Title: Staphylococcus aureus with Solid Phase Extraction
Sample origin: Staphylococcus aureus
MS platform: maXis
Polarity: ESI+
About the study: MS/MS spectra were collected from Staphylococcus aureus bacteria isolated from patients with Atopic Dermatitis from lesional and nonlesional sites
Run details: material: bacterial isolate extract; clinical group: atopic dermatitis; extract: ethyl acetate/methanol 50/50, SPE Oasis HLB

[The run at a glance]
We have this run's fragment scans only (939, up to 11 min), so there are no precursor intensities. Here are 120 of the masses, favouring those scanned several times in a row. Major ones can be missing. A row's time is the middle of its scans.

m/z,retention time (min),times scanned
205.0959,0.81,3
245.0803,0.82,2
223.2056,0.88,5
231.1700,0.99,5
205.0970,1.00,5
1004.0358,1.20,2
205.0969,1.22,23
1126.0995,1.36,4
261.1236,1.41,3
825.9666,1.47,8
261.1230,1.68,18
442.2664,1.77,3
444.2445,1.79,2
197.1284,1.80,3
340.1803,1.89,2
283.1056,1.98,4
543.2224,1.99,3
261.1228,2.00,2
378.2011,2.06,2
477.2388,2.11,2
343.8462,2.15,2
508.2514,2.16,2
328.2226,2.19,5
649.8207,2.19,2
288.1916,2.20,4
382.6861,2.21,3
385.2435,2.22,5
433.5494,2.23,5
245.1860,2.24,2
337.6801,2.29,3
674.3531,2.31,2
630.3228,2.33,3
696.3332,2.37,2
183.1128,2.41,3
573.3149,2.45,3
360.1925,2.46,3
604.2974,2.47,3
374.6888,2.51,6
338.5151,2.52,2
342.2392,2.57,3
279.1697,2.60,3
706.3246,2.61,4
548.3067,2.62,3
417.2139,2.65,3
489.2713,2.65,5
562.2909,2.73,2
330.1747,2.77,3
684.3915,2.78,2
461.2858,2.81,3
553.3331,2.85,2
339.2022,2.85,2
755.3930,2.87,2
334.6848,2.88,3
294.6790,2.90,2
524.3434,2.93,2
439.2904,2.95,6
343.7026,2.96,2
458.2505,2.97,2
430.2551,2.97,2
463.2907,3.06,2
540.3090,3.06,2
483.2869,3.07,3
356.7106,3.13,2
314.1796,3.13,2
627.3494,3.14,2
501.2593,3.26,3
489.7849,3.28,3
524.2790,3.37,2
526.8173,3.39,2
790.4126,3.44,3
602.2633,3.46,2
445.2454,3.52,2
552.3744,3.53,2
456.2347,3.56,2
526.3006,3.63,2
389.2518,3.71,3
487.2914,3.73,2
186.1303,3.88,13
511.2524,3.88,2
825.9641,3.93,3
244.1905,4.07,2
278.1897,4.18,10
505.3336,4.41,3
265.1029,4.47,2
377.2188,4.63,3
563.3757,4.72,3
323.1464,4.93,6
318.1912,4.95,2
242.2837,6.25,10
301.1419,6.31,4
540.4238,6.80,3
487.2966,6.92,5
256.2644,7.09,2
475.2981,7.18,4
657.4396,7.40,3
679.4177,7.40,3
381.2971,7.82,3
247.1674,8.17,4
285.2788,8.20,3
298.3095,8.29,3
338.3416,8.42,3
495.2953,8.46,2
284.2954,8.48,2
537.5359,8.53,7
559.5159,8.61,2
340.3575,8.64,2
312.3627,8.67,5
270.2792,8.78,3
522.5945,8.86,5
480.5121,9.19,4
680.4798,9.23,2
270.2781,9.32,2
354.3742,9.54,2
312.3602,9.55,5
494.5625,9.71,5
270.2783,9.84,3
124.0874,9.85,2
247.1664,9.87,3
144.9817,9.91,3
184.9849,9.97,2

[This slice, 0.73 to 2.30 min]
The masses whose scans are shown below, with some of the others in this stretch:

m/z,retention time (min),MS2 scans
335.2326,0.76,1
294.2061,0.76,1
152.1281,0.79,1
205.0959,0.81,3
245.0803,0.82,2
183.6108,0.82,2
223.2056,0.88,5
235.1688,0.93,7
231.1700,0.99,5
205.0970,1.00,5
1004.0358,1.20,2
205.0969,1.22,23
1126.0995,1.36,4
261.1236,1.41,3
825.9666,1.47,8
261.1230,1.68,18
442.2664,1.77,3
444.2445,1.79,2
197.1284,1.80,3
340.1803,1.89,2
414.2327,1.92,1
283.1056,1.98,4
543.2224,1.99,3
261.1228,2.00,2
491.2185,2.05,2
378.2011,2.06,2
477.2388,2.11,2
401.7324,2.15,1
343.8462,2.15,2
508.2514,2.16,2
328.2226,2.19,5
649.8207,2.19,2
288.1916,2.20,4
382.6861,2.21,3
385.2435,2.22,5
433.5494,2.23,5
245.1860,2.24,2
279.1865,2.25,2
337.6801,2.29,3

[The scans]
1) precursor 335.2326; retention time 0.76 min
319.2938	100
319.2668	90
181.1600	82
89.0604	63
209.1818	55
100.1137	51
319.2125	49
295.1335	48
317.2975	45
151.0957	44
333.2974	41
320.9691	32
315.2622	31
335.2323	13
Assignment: The ion is C19H31N2O3+. Another ion of the same compound would help confirm this.

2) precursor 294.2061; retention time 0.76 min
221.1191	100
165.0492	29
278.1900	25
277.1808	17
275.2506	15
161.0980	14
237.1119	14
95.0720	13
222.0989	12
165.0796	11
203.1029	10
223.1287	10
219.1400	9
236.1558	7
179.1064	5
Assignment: Precursor loses NH3 to 277.1808. C17H28NO3+; most likely C17H27NO3 as [M+H]+. No structure assigned.

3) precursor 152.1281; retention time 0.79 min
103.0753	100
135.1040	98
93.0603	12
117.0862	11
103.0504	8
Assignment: Ion formula probably C6H18NO3+.

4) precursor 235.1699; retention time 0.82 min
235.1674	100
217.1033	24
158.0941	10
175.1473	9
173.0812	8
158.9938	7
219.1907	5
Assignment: Precursor loses C2H4O2 to 175.1473. Ion formula probably C15H23O2+. This scan alone may not settle the call.

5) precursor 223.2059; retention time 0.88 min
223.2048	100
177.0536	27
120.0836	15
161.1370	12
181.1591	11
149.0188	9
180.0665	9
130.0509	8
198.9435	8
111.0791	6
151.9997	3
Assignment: Precursor loses C3H6 to 181.1591. Ion formula probably C15H27O+. This scan alone may not settle the call.

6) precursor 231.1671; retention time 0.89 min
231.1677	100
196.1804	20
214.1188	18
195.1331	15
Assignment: Ion formula probably C11H23N2O3+. This scan alone may not settle the call.

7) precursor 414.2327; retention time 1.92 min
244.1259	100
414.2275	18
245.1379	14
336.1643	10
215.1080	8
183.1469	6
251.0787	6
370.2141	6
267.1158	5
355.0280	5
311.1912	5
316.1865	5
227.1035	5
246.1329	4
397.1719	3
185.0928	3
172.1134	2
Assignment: C18H32N5O6+; most likely C18H31N5O6 as [M+H]+. No structure assigned. This scan alone may not settle the call. Estimated probability 0.84.
Candidates for C18H31N5O6 [M+H]+, with the chance of each: CCC(C)C(NC(=O)CN)C(=O)N1CCCC1C(=O)NC(CCC(N)=O)C(=O)O (in silico) 12%; CC(C)CC(NC(=O)CN)C(=O)N1CCCC1C(=O)NC(CCC(N)=O)C(=O)O (in silico) 5%; something else 83%

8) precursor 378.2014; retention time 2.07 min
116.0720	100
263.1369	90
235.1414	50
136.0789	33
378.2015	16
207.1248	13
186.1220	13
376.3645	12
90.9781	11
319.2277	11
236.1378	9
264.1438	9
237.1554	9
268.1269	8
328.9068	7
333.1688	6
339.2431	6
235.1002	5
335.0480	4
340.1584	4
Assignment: Assigned ions: 263.1369 C14H19N2O3+, 235.1414 C13H19N2O2+, 186.1220 C8H16N3O2+, 116.0720 C5H10NO2+. Likely Tyr-Val-Pro, CC(C)C(NC(=O)C(N)Cc1ccc(O)cc1)C(=O)N1CCCC1C(=O)O or a close isomer (C19H27N3O5, [M+H]+). Estimated probability 0.74. Class: Carboxylic acids and derivatives.

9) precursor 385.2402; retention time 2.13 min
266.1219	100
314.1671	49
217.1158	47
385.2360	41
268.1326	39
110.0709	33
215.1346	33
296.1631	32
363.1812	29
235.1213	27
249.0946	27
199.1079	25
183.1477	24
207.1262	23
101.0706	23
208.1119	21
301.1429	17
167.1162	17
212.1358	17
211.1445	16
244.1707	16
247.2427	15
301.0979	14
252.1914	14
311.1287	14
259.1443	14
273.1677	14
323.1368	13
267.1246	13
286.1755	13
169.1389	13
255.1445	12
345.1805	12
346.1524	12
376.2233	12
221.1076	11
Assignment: Ion formula probably C18H33N4O5+. This scan alone may not settle the call.

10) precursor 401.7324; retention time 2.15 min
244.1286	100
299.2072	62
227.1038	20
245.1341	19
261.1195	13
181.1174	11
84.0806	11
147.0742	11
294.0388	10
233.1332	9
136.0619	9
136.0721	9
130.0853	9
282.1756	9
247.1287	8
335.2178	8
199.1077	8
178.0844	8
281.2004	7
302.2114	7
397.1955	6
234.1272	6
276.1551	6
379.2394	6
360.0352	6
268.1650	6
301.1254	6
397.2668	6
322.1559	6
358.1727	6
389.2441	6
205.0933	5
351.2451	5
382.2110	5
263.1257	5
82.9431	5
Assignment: Low-mass fragments fit 147.0742 C5H11N2O3+, 84.0806 C5H10N+.

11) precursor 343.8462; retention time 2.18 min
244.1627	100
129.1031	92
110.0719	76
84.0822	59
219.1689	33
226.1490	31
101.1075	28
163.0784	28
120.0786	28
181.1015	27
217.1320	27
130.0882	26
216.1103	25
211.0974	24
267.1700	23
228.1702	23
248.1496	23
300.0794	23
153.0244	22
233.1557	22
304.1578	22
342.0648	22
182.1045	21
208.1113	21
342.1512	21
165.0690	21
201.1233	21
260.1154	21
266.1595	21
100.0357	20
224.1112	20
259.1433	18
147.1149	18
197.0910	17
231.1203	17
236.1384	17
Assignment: Low-mass fragments fit 101.1075 C5H13N2+, 84.0822 C5H10N+.

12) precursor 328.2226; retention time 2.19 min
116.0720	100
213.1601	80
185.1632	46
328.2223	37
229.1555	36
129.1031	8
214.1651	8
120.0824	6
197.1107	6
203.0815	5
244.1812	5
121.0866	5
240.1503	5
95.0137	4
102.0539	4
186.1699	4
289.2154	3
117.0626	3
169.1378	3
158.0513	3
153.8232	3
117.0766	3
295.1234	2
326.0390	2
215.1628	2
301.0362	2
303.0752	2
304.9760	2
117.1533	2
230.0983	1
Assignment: The ion is C16H30N3O4+. Estimated probability 1.00.

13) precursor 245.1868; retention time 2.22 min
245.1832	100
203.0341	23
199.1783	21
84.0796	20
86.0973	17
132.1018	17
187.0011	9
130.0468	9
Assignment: C12H25N2O3+; most likely C12H24N2O3 as [M+H]+. No structure assigned. Estimated probability 0.73.
Candidates for C12H24N2O3 [M+H]+, with the chance of each: H-Leu-Ile-OH, CCC(C)C(NC(=O)C(N)CC(C)C)C(=O)O 7%; Leucylleucine, CC(C)CC(N)C(=O)NC(CC(C)C)C(=O)O 5%; CCCNC(C)C(=O)NC(C(=O)O)C(C)CC (in silico) 5%; H-Ile-Leu-OH, CCC(C)C(N)C(=O)NC(CC(C)C)C(=O)O 4%; something else 79%

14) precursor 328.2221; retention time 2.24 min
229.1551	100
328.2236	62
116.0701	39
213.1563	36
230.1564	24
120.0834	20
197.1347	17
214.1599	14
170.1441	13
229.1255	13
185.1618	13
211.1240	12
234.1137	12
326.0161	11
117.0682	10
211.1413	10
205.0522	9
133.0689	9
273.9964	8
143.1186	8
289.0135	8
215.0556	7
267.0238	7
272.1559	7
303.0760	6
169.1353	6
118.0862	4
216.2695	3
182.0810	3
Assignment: Fragments: 229.1551 C11H21N2O3+, 211.1240 C14H15N2+, 117.0682 C9H9+, 116.0701 C5H10NO2+. C16H30N3O4+; most likely C16H29N3O4 as [M+H]+. No structure assigned. Estimated probability 0.82.
Candidates for C16H29N3O4 [M+H]+, with the chance of each: Val-Leu-Pro, CC(C)CC(NC(=O)C(N)C(C)C)C(=O)N1CCCC1C(=O)O 18%; Val-Ile-Pro, CCC(C)C(NC(=O)C(N)C(C)C)C(=O)N1CCCC1C(=O)O 11%; Diprotin B, CC(C)CC(NC(=O)C1CCCN1C(=O)C(N)C(C)C)C(=O)O 7%; CCC(C)C(NC(=O)C1CCCN1C(=O)C(N)C(C)C)C(=O)O 5%; Ile-Val-Pro, CCC(C)C(N)C(=O)NC(C(=O)N1CCCC1C(=O)O)C(C)C 5%; something else 54%

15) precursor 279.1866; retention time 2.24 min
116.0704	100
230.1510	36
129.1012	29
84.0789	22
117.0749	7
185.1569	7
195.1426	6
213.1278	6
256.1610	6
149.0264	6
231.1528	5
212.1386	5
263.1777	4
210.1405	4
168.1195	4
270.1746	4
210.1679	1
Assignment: Low-mass fragments fit 116.0704 C5H10NO2+, 84.0789 C5H10N+.

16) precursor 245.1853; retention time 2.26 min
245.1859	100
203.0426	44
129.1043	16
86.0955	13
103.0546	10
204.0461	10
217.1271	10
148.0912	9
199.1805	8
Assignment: Precursor loses CH2O2 to 199.1805. The ion is C12H25N2O3+. This scan alone may not settle the call.

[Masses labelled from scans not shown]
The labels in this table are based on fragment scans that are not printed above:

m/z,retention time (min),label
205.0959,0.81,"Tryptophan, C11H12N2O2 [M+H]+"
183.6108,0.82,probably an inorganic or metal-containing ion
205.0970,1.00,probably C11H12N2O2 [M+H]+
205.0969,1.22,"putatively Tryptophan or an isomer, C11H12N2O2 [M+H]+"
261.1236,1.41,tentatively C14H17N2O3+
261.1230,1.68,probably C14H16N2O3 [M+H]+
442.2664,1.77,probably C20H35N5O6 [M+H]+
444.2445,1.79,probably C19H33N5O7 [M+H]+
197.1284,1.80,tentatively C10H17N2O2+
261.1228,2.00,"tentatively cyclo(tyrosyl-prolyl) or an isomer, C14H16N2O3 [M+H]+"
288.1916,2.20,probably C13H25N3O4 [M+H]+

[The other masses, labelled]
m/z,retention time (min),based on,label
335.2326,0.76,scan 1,probably C19H31N2O3+
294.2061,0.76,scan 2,probably C17H27NO3 [M+H]+
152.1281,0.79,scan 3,tentatively C6H18NO3+
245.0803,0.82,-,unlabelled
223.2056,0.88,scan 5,tentatively C15H27O+
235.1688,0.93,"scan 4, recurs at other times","tentatively C15H23O2+ (perhaps background, or a peak's tail)"
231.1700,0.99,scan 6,tentatively C11H23N2O3+
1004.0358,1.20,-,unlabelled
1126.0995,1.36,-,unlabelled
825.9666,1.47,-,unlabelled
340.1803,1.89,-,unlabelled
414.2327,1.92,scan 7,probably C18H31N5O6 [M+H]+
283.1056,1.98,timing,probably [M+Na]+ of the molecule that gives 261.1228 (tentatively cyclo(tyrosyl-prolyl) or an isomer)
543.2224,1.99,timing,probably [2M+Na]+ of the molecule that gives 261.1228 (tentatively cyclo(tyrosyl-prolyl) or an isomer)
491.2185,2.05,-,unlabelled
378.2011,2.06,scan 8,"likely Tyr-Val-Pro or an isomer, C19H27N3O5 [M+H]+"
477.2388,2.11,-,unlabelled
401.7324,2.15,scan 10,unlabelled
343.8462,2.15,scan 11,unlabelled
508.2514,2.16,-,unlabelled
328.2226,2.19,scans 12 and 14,probably C16H29N3O4 [M+H]+
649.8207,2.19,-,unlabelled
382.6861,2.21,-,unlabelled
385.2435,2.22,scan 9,tentatively C18H33N4O5+
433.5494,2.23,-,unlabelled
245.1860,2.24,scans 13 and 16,probably C12H24N2O3 [M+H]+
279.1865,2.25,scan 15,unlabelled
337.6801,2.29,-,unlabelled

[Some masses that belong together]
- At 2.00 min, 3 masses probably come from one molecule, tentatively cyclo(tyrosyl-prolyl) or an isomer (C14H16N2O3): 261.1228 [M+H]+, 283.1056 [M+Na]+ and 543.2224 [2M+Na]+.